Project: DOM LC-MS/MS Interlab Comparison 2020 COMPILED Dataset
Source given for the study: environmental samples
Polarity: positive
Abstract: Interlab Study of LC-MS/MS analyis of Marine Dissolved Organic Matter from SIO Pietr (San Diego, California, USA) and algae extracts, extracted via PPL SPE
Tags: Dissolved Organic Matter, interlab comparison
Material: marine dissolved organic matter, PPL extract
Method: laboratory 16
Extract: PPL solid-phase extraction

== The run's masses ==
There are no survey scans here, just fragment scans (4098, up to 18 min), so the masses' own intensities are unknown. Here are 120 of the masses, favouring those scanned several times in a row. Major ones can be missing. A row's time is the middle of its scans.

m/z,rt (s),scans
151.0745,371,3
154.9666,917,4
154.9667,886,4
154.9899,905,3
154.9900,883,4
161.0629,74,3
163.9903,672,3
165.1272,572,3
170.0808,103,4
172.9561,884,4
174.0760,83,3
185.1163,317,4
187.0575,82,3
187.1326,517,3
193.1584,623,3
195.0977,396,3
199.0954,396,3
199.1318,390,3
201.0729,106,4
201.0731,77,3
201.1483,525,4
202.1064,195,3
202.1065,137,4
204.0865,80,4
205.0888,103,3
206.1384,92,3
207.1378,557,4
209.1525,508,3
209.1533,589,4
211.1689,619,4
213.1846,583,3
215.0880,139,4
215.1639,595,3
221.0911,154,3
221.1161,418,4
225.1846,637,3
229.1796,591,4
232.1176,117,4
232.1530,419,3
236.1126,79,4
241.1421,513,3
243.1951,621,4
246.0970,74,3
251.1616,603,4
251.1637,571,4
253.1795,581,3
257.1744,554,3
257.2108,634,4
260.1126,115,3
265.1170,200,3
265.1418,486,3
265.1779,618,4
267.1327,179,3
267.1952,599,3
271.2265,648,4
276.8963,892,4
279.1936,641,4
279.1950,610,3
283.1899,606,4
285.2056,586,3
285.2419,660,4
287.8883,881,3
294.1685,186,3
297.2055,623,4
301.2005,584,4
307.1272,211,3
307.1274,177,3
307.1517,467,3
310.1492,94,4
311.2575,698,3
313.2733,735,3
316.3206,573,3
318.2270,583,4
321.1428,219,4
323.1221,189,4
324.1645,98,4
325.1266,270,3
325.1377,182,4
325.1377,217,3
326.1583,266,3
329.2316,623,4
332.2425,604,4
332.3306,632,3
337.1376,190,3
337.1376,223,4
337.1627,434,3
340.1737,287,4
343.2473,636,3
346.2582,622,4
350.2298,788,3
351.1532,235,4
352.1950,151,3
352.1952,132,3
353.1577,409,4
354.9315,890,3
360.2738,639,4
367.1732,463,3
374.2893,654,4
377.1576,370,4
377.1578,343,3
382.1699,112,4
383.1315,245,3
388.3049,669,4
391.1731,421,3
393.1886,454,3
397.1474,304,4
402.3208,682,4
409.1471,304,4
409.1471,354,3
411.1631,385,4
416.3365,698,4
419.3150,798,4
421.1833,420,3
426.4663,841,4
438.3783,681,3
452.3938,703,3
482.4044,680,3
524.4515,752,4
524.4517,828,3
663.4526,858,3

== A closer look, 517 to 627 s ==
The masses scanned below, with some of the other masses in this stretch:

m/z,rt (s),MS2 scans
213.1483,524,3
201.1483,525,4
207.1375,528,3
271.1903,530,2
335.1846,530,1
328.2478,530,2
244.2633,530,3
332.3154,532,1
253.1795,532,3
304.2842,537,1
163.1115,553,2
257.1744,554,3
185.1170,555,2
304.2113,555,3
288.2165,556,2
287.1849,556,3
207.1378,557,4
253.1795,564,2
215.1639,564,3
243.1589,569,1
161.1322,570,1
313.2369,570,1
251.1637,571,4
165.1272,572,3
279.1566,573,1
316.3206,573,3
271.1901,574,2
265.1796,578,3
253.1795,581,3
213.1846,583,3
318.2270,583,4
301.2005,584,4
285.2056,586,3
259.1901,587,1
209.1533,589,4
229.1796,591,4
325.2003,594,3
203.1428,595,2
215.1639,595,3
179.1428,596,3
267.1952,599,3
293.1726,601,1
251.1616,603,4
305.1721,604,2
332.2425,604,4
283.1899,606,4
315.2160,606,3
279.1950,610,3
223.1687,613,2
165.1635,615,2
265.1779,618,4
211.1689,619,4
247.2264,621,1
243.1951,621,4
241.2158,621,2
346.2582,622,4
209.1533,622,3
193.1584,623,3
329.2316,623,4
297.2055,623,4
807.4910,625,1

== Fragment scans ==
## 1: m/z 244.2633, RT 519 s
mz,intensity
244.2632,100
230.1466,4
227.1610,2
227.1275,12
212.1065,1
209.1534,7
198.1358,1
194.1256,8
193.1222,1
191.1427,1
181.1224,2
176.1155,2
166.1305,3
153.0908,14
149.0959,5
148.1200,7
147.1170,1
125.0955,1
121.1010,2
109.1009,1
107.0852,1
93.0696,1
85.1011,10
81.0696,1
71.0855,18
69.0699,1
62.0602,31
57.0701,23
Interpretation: C15H34NO+; most likely C15H33NO as [M+H]+. No structure assigned.
Annotated peaks: 57.0701: C4H9+; 62.0602: C2H8NO+; 69.0699: C5H9+; 71.0855: C5H11+; 85.1011: C6H13+; 244.2632: C15H34NO+ (precursor)

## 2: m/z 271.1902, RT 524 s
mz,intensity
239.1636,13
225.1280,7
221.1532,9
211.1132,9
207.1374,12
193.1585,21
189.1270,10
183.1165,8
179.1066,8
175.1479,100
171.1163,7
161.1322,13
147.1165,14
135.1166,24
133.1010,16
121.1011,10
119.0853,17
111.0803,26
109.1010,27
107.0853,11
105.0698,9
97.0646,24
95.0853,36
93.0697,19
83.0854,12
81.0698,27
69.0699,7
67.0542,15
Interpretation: C15H27O4+; most likely C15H26O4 as [M+H]+. No structure assigned.
Annotated peaks: 67.0542: C5H7+; 69.0699: C5H9+; 81.0698: C6H9+; 83.0854: C6H11+; 93.0697: C7H9+; 95.0853: C7H11+; 97.0646: C6H9O+; 105.0698: C8H9+; 107.0853: C8H11+; 109.1010: C8H13+; 111.0803: C7H11O+; 119.0853: C9H11+; 121.1011: C9H13+; 133.1010: C10H13+; 135.1166: C10H15+; 147.1165: C11H15+; 161.1322: C12H17+; 171.1163: C13H15+; 175.1479: C13H19+; 183.1165: C14H15+; 189.1270: C13H17O+; 193.1585: C13H21O+ loss of C2H6O3; 207.1374: C13H19O2+; 221.1532: C14H21O2+; 239.1636: C14H23O3+ loss of CH4O

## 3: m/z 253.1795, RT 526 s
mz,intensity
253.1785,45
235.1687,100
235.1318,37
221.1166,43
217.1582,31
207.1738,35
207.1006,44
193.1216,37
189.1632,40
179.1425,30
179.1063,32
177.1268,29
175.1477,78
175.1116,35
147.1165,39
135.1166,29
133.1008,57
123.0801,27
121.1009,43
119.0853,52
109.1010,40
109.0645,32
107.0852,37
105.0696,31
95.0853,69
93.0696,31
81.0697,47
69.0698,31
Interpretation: Composition C15H25O3+; not identified further.
Annotated peaks: 69.0698: C5H9+; 81.0697: C6H9+; 93.0696: C7H9+; 95.0853: C7H11+; 105.0696: C8H9+; 107.0852: C8H11+; 109.0645: C7H9O+; 109.1010: C8H13+; 119.0853: C9H11+; 121.1009: C9H13+; 123.0801: C8H11O+; 133.1008: C10H13+; 135.1166: C10H15+; 147.1165: C11H15+; 175.1116: C12H15O+; 175.1477: C13H19+ loss of C2H6O3; 177.1268: C12H17O+ loss of C3H8O2; 179.1063: C11H15O2+ loss of C4H10O; 179.1425: C12H19O+ loss of C3H6O2; 189.1632: C14H21+ loss of CH2O2 + H2O; 193.1216: C12H17O2+ loss of C3H8O; 207.1738: C14H23O+ loss of CH2O2; 217.1582: C15H21O+ loss of 2 H2O; 235.1687: C15H23O2+ loss of H2O; 253.1785: C15H25O3+ (precursor)

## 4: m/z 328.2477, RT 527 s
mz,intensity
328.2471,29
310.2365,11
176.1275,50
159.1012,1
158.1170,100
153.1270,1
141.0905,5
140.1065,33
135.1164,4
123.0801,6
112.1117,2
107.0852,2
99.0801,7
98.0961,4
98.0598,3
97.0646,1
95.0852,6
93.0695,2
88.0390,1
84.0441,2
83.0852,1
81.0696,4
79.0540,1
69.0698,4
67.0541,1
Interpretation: [M+H]+ of C18H33NO4; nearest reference CC(C)CC1NC(=O)CCCCCCCC(C)OC(=O)CC1O, or a close isomer.
Annotated peaks: 107.0852: C8H11+; 112.1117: C7H14N+; 123.0801: C8H11O+; 135.1164: C10H15+; 140.1065: C8H14NO+; 158.1170: C8H16NO2+; 176.1275: C8H18NO3+; 310.2365: C18H32NO3+ loss of H2O; 328.2471: C18H34NO4+ (precursor)

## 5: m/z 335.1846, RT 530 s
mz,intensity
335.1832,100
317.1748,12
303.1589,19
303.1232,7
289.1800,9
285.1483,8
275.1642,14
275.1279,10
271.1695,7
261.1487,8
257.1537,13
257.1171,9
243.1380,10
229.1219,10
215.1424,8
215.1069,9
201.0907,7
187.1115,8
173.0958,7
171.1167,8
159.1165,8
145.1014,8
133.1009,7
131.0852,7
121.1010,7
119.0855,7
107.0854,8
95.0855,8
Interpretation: Composition C19H27O5+; not identified further.
Annotated peaks: 95.0855: C7H11+; 107.0854: C8H11+; 119.0855: C9H11+; 121.1010: C9H13+; 131.0852: C10H11+; 133.1009: C10H13+; 145.1014: C11H13+; 159.1165: C12H15+; 171.1167: C13H15+; 173.0958: C12H13O+; 187.1115: C13H15O+; 201.0907: C13H13O2+; 215.1069: C14H15O2+; 215.1424: C15H19O+; 229.1219: C15H17O2+; 243.1380: C16H19O2+ loss of C3H8O3; 257.1171: C16H17O3+; 257.1537: C17H21O2+ loss of C2H6O3; 261.1487: C16H21O3+ loss of C3H6O2; 271.1695: C18H23O2+ loss of CH2O2 + H2O; 275.1279: C16H19O4+ loss of C3H8O; 275.1642: C17H23O3+ loss of C2H4O2; 285.1483: C18H21O3+; 289.1800: C18H25O3+ loss of CH2O2; 303.1589: C18H23O4+ loss of CH4O; 317.1748: C19H25O4+ loss of H2O; 335.1832: C19H27O5+ (precursor)

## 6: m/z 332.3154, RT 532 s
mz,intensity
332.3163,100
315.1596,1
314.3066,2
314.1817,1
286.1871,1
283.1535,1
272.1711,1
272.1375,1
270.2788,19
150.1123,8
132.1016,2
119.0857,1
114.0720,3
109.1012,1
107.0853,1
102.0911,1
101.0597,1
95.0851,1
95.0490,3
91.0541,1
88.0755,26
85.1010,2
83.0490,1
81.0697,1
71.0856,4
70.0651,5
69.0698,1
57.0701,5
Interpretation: Composition C19H42NO3+; not identified further.
Annotated peaks: 57.0701: C4H9+; 70.0651: C4H8N+; 71.0856: C5H11+; 85.1010: C6H13+; 88.0755: C4H10NO+; 95.0490: C6H7O+; 101.0597: C5H9O2+; 102.0911: C5H12NO+; 107.0853: C8H11+; 132.1016: C6H14NO2+; 150.1123: C6H16NO3+; 270.2788: C17H36NO+ loss of C2H6O2; 332.3163: C19H42NO3+ (precursor)

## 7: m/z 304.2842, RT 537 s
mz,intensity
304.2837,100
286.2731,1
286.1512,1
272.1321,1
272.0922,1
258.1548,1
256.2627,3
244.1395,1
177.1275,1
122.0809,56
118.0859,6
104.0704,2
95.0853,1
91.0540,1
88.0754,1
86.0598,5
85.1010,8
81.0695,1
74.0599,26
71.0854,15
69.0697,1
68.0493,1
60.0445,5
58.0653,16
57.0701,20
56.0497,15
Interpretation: Composition C17H38NO3+; not identified further.
Annotated peaks: 56.0497: C3H6N+; 57.0701: C4H9+; 58.0653: C3H8N+; 60.0445: C2H6NO+; 71.0854: C5H11+; 74.0599: C3H8NO+; 85.1010: C6H13+; 86.0598: C4H8NO+; 118.0859: C5H12NO2+; 122.0809: C4H12NO3+; 256.2627: C16H34NO+ loss of CH4O2; 304.2837: C17H38NO3+ (precursor)

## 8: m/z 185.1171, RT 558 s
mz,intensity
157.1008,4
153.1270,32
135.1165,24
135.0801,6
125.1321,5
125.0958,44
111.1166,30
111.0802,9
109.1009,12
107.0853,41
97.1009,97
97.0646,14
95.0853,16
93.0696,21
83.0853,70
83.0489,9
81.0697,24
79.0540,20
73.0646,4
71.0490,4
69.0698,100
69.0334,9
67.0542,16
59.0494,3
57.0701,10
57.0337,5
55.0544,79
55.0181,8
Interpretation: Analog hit: 3-Hydroxydecanoic acid | CCCCCCCC(O)CC(=O)O | [M+H]+ | delta -4.0313 | -H4. (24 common, 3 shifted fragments) So [M+H]+ of C10H16O3. Probably four fewer hydrogens (two more double bonds or rings); the site is not known. Treat the relationship as a lead only.
Annotated peaks: 55.0181: C3H3O+; 55.0544: C4H7+; 57.0337: C3H5O+; 57.0701: C4H9+; 59.0494: C3H7O+; 67.0542: C5H7+; 69.0334: C4H5O+; 69.0698: C5H9+; 71.0490: C4H7O+; 73.0646: C4H9O+; 79.0540: C6H7+; 81.0697: C6H9+; 83.0489: C5H7O+; 83.0853: C6H11+; 93.0696: C7H9+ loss of C3H8O3; 95.0853: C7H11+ loss of C3H6O3; 97.0646: C6H9O+ loss of C4H8O2; 107.0853: C8H11+ loss of C2H6O3; 109.1009: C8H13+ loss of C2H4O3; 111.0802: C7H11O+ loss of C3H6O2; 111.1166: C8H15+ loss of C2H2O3; 125.0958: C8H13O+ loss of C2H4O2

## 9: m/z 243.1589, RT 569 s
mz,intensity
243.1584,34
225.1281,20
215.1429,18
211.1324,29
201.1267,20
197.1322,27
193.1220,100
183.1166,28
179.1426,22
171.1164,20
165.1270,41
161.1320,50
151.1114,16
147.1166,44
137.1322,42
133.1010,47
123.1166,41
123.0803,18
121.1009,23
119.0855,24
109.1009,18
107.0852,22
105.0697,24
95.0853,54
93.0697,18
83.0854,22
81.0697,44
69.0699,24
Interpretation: Composition C13H23O4+; not identified further.
Annotated peaks: 69.0699: C5H9+; 81.0697: C6H9+; 83.0854: C6H11+; 93.0697: C7H9+; 95.0853: C7H11+; 105.0697: C8H9+; 107.0852: C8H11+; 109.1009: C8H13+; 119.0855: C9H11+; 121.1009: C9H13+; 123.0803: C8H11O+; 123.1166: C9H15+; 133.1010: C10H13+; 137.1322: C10H17+; 147.1166: C11H15+; 151.1114: C10H15O+ loss of C3H8O3; 161.1320: C12H17+; 165.1270: C11H17O+ loss of C2H6O3; 171.1164: C13H15+; 179.1426: C12H19O+ loss of CH2O2 + H2O; 193.1220: C12H17O2+; 211.1324: C12H19O3+ loss of CH4O; 243.1584: C13H23O4+ (precursor)

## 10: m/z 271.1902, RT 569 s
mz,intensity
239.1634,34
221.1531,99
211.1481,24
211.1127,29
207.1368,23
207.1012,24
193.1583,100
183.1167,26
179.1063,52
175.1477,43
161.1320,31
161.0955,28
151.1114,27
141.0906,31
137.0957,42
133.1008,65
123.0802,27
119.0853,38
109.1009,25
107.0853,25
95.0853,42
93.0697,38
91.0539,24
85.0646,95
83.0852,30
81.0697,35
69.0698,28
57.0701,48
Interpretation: C15H27O4+; most likely C15H26O4 as [M+H]+. No structure assigned.
Annotated peaks: 57.0701: C4H9+; 69.0698: C5H9+; 81.0697: C6H9+; 83.0852: C6H11+; 85.0646: C5H9O+; 91.0539: C7H7+; 93.0697: C7H9+; 95.0853: C7H11+; 107.0853: C8H11+; 109.1009: C8H13+; 119.0853: C9H11+; 123.0802: C8H11O+; 133.1008: C10H13+; 137.0957: C9H13O+; 141.0906: C8H13O2+; 151.1114: C10H15O+; 161.1320: C12H17+; 175.1477: C13H19+; 183.1167: C14H15+; 193.1583: C13H21O+ loss of C2H6O3; 207.1368: C13H19O2+; 221.1531: C14H21O2+; 239.1634: C14H23O3+ loss of CH4O

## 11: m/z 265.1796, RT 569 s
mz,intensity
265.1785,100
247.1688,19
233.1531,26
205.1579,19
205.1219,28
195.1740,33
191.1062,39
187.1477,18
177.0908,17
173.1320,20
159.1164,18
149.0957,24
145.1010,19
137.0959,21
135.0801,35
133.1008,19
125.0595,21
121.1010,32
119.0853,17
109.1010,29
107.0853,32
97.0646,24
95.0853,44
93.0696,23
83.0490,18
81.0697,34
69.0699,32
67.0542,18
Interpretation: Composition C16H25O3+; not identified further.
Annotated peaks: 67.0542: C5H7+; 69.0699: C5H9+; 81.0697: C6H9+; 83.0490: C5H7O+; 93.0696: C7H9+; 95.0853: C7H11+; 97.0646: C6H9O+; 107.0853: C8H11+; 109.1010: C8H13+; 119.0853: C9H11+; 121.1010: C9H13+; 125.0595: C7H9O2+; 133.1008: C10H13+; 135.0801: C9H11O+; 137.0959: C9H13O+; 145.1010: C11H13+; 149.0957: C10H13O+; 159.1164: C12H15+; 173.1320: C13H17+ loss of C3H8O3; 177.0908: C11H13O2+ loss of C5H12O; 187.1477: C14H19+ loss of C2H6O3; 191.1062: C12H15O2+ loss of C4H10O; 195.1740: C13H23O+ loss of C3H2O2; 205.1219: C13H17O2+ loss of C3H8O; 205.1579: C14H21O+ loss of C2H4O2; 233.1531: C15H21O2+ loss of CH4O; 247.1688: C16H23O2+ loss of H2O; 265.1785: C16H25O3+ (precursor)

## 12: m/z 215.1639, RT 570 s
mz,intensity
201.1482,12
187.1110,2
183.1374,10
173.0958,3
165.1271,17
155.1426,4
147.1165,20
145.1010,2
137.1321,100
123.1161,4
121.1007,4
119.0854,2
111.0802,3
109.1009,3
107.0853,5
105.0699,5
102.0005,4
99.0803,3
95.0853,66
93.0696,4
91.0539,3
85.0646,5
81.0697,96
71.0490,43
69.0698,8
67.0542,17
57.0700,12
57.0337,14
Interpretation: C12H23O3+; most likely C12H22O3 as [M+H]+. No structure assigned.
Annotated peaks: 57.0337: C3H5O+; 57.0700: C4H9+; 67.0542: C5H7+; 69.0698: C5H9+; 71.0490: C4H7O+; 81.0697: C6H9+; 85.0646: C5H9O+; 93.0696: C7H9+; 95.0853: C7H11+; 105.0699: C8H9+; 107.0853: C8H11+; 123.1161: C9H15+ loss of C3H8O3; 137.1321: C10H17+ loss of C2H6O3; 147.1165: C11H15+; 155.1426: C10H19O+ loss of C2H4O2; 165.1271: C11H17O+; 183.1374: C11H19O2+ loss of CH4O; 201.1482: C11H21O3+ loss of CH2

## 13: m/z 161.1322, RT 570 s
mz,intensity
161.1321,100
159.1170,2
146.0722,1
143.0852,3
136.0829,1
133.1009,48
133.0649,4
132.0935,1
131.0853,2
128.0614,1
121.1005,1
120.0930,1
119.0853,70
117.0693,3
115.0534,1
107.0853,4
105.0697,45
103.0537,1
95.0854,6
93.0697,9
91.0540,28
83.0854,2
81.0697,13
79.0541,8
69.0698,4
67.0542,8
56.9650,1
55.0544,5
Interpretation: Composition C12H17+; not identified further. May be an in-source fragment.
Annotated peaks: 55.0544: C4H7+; 67.0542: C5H7+ loss of C7H10; 69.0698: C5H9+ loss of C7H8; 79.0541: C6H7+ loss of C6H10; 81.0697: C6H9+ loss of C6H8; 91.0540: C7H7+ loss of C5H10; 93.0697: C7H9+ loss of C5H8; 95.0854: C7H11+ loss of C5H6; 105.0697: C8H9+ loss of C4H8; 107.0853: C8H11+ loss of C4H6; 117.0693: C9H9+ loss of C3H8; 119.0853: C9H11+ loss of C3H6; 133.1009: C10H13+ loss of C2H4; 161.1321: C12H17+ (precursor)

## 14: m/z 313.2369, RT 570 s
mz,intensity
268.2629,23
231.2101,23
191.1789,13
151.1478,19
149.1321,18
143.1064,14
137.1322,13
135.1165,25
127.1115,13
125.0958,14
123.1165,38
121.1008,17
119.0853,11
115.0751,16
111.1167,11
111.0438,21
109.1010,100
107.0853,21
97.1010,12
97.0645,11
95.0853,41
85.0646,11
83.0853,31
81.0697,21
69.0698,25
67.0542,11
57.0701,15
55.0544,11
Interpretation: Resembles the [M+H]+ spectrum of FA 16:1 (m/z 255.2319); the precursor differs by +C2H2O2. (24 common, 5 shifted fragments) Likely C18H32O4, observed as [M+H]+. The formula is firmer than the structure.
Annotated peaks: 55.0544: C4H7+; 57.0701: C4H9+; 67.0542: C5H7+; 69.0698: C5H9+; 81.0697: C6H9+; 83.0853: C6H11+; 85.0646: C5H9O+; 95.0853: C7H11+; 97.0645: C6H9O+; 97.1010: C7H13+; 107.0853: C8H11+; 109.1010: C8H13+; 111.1167: C8H15+; 115.0751: C6H11O2+; 121.1008: C9H13+; 123.1165: C9H15+; 125.0958: C8H13O+; 127.1115: C8H15O+; 135.1165: C10H15+; 137.1322: C10H17+; 143.1064: C8H15O2+; 149.1321: C11H17+; 151.1478: C11H19+

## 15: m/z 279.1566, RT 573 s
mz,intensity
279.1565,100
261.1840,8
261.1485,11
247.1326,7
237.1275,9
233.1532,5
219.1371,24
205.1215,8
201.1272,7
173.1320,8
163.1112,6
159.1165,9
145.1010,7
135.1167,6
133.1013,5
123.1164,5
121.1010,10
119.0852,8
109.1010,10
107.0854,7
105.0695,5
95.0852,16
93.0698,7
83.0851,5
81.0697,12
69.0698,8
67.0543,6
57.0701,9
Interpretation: Composition C14H24NaO4+; not identified further. Another ion of the same compound would help confirm this.
Annotated peaks: 57.0701: C4H9+; 67.0543: C5H7+; 69.0698: C5H9+; 81.0697: C6H9+; 83.0851: C6H11+; 93.0698: C7H9+; 95.0852: C7H11+; 105.0695: C8H9+; 107.0854: C8H11+; 109.1010: C8H13+; 119.0852: C9H11+; 121.1010: C9H13+; 123.1164: C9H15+; 133.1013: C10H13+; 135.1167: C10H15+; 145.1010: C11H13+; 159.1165: C12H15+; 163.1112: C11H15O+; 173.1320: C13H17+; 201.1272: C14H17O+; 205.1215: C13H17O2+; 219.1371: C14H19O2+; 279.1565: C14H24NaO4+ (precursor)

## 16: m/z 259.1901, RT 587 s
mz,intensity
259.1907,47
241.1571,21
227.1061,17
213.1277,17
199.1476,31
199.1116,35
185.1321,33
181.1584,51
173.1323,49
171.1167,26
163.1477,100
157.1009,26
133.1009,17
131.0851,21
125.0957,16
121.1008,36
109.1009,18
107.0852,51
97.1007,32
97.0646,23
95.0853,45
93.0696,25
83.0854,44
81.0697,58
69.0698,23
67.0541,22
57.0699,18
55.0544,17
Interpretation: C14H27O4+; most likely C14H26O4 as [M+H]+. No structure assigned.
Structure candidates for C14H26O4 [M+H]+, most likely first: 12-acetyloxydodecanoic acid, CC(=O)OCCCCCCCCCCCC(=O)O 10%; not listed 90%
Annotated peaks: 55.0544: C4H7+; 57.0699: C4H9+; 67.0541: C5H7+; 69.0698: C5H9+; 81.0697: C6H9+; 83.0854: C6H11+; 93.0696: C7H9+; 95.0853: C7H11+; 97.0646: C6H9O+; 97.1007: C7H13+; 107.0852: C8H11+; 109.1009: C8H13+; 121.1008: C9H13+; 125.0957: C8H13O+; 131.0851: C10H11+; 133.1009: C10H13+; 157.1009: C12H13+; 163.1477: C12H19+; 171.1167: C13H15+; 173.1323: C13H17+; 181.1584: C12H21O+ loss of C2H6O3; 259.1907: C14H27O4+ (precursor)

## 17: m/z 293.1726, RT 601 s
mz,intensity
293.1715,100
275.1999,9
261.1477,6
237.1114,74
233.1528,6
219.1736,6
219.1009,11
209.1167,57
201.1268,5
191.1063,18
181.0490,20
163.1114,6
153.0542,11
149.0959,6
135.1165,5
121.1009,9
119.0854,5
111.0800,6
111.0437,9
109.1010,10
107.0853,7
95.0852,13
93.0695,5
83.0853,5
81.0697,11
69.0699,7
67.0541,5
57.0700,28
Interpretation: Formula C16H22N4, ion [M+Na]+. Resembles Pirogliride (CN1CCCC1=NC(=Nc1ccccc1)N1CCCC1) but not peak for peak; possibly an isomer.
Annotated peaks: 57.0700: C4H9+; 93.0695: C7H9+; 107.0853: C8H11+; 119.0854: C9H11+; 121.1009: C9H13+; 153.0542: C9H8NNa+•; 209.1167: C13H16NNa+•; 219.1009: C14H14NNa+•; 237.1114: C12H14N4Na+ loss of C4H8; 293.1715: C16H22N4Na+ (precursor)

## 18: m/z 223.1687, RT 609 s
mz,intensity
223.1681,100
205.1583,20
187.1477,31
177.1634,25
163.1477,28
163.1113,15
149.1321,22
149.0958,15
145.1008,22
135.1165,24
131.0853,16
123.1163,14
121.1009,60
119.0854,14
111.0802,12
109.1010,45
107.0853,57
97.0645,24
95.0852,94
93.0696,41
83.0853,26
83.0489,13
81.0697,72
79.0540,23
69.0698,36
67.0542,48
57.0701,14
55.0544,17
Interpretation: Level 3: related to the [M+H]+ ion of b-Caryophyllene oxide, C=C1CCC2OC2(C)CCC2C1CC2(C)C, with +O -CH2 (+1.9793 Da). 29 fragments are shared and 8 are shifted. Formula C14H22O2, [M+H]+. Treat the relationship as a lead only.
Annotated peaks: 55.0544: C4H7+; 57.0701: C4H9+; 67.0542: C5H7+; 69.0698: C5H9+; 79.0540: C6H7+; 81.0697: C6H9+; 83.0489: C5H7O+; 83.0853: C6H11+; 93.0696: C7H9+; 95.0852: C7H11+; 97.0645: C6H9O+; 107.0853: C8H11+; 109.1010: C8H13+; 111.0802: C7H11O+; 119.0854: C9H11+; 121.1009: C9H13+; 123.1163: C9H15+; 135.1165: C10H15+ loss of C4H8O2; 145.1008: C11H13+; 149.0958: C10H13O+ loss of C4H10O; 149.1321: C11H17+ loss of C3H6O2; 163.1113: C11H15O+ loss of C3H8O; 163.1477: C12H19+ loss of C2H4O2; 177.1634: C13H21+ loss of CH2O2; 205.1583: C14H21O+ loss of H2O; 223.1681: C14H23O2+ (precursor)

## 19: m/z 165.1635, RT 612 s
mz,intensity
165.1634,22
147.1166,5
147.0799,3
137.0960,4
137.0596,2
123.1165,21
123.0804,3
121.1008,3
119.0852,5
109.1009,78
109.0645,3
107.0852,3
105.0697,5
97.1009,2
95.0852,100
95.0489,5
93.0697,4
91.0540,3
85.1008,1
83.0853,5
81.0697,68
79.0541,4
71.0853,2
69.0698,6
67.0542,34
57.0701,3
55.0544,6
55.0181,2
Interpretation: Composition C12H21+; not identified further.
Structure candidates for C12H22O [M+H-H2O]+, most likely first: Geosmin, CC1CCCC2(C)CCCCC12O 6%; dodeca-3,5-dien-2-ol, CCCCCCC=CC=CC(C)O 6%; CCC=CC=CC(O)CCCCC (in silico) 3%; not listed 85%
Annotated peaks: 55.0544: C4H7+; 67.0542: C5H7+ loss of C7H14; 69.0698: C5H9+ loss of C7H12; 81.0697: C6H9+ loss of C6H12; 83.0853: C6H11+ loss of C6H10; 95.0852: C7H11+ loss of C5H10; 109.1009: C8H13+ loss of C4H8; 123.1165: C9H15+ loss of C3H6; 165.1634: C12H21+ (precursor)

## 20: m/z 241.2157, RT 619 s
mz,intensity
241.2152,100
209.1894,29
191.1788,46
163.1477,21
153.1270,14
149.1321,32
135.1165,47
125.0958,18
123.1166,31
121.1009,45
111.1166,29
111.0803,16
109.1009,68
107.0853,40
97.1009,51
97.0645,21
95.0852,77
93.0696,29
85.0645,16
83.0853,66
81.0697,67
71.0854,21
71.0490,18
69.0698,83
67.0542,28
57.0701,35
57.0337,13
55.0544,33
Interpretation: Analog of FA 14:1; mass difference +14.0157, +CH2. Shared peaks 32, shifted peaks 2. That gives C15H28O2 ([M+H]+). Likely change: one more CH2 (methylated form or homolog). Treat the relationship as a lead only.
Annotated peaks: 55.0544: C4H7+; 57.0337: C3H5O+; 57.0701: C4H9+; 67.0542: C5H7+; 69.0698: C5H9+; 71.0490: C4H7O+; 71.0854: C5H11+; 81.0697: C6H9+; 83.0853: C6H11+; 85.0645: C5H9O+; 93.0696: C7H9+; 95.0852: C7H11+; 97.0645: C6H9O+; 97.1009: C7H13+; 107.0853: C8H11+; 109.1009: C8H13+; 111.0803: C7H11O+; 111.1166: C8H15+; 121.1009: C9H13+; 123.1166: C9H15+; 125.0958: C8H13O+; 153.1270: C10H17O+ loss of C5H12O; 163.1477: C12H19+; 191.1788: C14H23+; 209.1894: C14H25O+ loss of CH4O; 241.2152: C15H29O2+ (precursor)

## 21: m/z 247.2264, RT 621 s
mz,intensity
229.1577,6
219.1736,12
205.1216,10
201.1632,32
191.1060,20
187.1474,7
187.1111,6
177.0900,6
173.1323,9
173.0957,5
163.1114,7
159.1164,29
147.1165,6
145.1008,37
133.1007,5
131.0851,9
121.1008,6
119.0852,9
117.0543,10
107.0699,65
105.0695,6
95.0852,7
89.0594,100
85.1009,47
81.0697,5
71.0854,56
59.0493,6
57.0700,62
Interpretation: C14H31O3+; most likely C14H30O3 as [M+H]+. No structure assigned. Likely class: Organooxygen compounds.
Structure candidates for C14H30O3 [M+H]+, most likely first: 2-(2-decoxyethoxy)ethanol, CCCCCCCCCCOCCOCCO 41%; not listed 59%
Annotated peaks: 57.0700: C4H9+; 59.0493: C3H7O+; 71.0854: C5H11+; 81.0697: C6H9+; 85.1009: C6H13+; 95.0852: C7H11+; 107.0699: C4H11O3+; 121.1008: C9H13+

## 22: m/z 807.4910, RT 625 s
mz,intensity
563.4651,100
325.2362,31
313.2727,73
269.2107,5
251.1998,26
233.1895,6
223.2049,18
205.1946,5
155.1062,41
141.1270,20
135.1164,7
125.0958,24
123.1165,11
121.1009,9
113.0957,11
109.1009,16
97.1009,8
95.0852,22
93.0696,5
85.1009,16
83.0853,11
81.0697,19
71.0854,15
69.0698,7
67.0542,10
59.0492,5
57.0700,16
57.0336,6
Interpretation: By mass alone: 155.1062 C9H15O2+, 141.1270 C9H17O+, 135.1164 C10H15+, 125.0958 C8H13O+, 123.1165 C9H15+, 121.1009 C9H13+, 113.0957 C7H13O+, 109.1009 C8H13+, 97.1009 C7H13+, 95.0852 C7H11+, 93.0696 C7H9+, 85.1009 C6H13+, 83.0853 C6H11+, 81.0697 C6H9+, 71.0854 C5H11+, 69.0698 C5H9+, 67.0542 C5H7+, 59.0492 C3H7O+, 57.0700 C4H9+, 57.0336 C3H5O+. No confident formula. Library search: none.

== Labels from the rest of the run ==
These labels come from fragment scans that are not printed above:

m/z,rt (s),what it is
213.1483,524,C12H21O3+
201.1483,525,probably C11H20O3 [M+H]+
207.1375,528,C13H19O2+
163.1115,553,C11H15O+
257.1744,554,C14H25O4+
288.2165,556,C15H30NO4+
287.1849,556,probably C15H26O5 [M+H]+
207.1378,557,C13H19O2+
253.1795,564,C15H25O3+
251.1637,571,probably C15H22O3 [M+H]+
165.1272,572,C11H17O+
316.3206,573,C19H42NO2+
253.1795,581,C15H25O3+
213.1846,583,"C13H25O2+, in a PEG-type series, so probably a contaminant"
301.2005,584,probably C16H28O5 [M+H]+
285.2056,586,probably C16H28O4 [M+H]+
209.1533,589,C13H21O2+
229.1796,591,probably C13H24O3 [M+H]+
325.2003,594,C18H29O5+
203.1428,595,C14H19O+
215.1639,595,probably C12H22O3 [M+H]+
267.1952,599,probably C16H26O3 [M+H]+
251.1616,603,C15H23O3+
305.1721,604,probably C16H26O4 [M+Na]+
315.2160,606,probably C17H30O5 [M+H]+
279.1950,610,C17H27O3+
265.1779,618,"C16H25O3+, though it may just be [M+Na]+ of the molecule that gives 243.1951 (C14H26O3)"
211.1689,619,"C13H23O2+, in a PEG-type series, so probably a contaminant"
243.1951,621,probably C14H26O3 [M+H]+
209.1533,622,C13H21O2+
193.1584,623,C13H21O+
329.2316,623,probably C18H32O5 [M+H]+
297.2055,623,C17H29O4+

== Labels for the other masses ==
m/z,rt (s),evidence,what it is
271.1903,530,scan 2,probably C15H26O4 [M+H]+
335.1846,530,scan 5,C19H27O5+
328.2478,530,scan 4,"tentatively CC(C)CC1NC(=O)CCCCCCCC(C)OC(=O)CC1O or an isomer, C18H33NO4 [M+H]+"
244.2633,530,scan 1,probably C15H33NO [M+H]+
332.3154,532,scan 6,C19H42NO3+
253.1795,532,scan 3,C15H25O3+
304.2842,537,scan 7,C17H38NO3+
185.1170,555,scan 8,probably C10H16O3 [M+H]+
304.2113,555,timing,probably [M+NH4]+ of the molecule that gives 287.1849 (C15H26O5)
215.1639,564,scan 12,probably C12H22O3 [M+H]+
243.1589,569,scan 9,C13H23O4+
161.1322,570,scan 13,C12H17+
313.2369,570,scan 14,probably C18H32O4 [M+H]+
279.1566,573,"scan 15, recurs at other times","probably C14H24NaO4+ (perhaps background, or a peak's tail)"
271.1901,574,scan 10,probably C15H26O4 [M+H]+
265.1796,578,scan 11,C16H25O3+
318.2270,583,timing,probably [M+NH4]+ of the molecule that gives 301.2005 (C16H28O5)
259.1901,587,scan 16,probably C14H26O4 [M+H]+
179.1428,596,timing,probably [M+H-2H2O]+ of the molecule that gives 215.1639 (C12H22O3)
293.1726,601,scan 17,"tentatively Pirogliride or an isomer, C16H22N4 [M+Na]+"
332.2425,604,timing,probably [M+NH4]+ of the molecule that gives 315.2160 (C17H30O5)
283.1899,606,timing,probably [M+H]+ of the molecule that gives 305.1721 (C16H26O4)
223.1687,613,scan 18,probably C14H22O2 [M+H]+
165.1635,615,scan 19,C12H21+
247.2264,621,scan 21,probably C14H30O3 [M+H]+
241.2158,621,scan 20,probably C15H28O2 [M+H]+
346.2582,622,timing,probably [M+NH4]+ of the molecule that gives 329.2316 (C18H32O5)
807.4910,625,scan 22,not assigned

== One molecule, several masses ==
- At 556 s, 2 masses probably come from one molecule, C15H26O5: 287.1849 [M+H]+ and 304.2113 [M+NH4]+.
- At 584 s, 2 masses probably come from one molecule, C16H28O5: 301.2005 [M+H]+ and 318.2270 [M+NH4]+.
- At 595 s, 2 masses probably come from one molecule, C12H22O3: 215.1639 [M+H]+ and 179.1428 [M+H-2H2O]+.
- At 604 s, 2 masses probably come from one molecule, C16H26O4: 305.1721 [M+Na]+ and 283.1899 [M+H]+.
- At 606 s, 2 masses probably come from one molecule, C17H30O5: 315.2160 [M+H]+ and 332.2425 [M+NH4]+.
- At 623 s, 2 masses probably come from one molecule, C18H32O5: 329.2316 [M+H]+ and 346.2582 [M+NH4]+.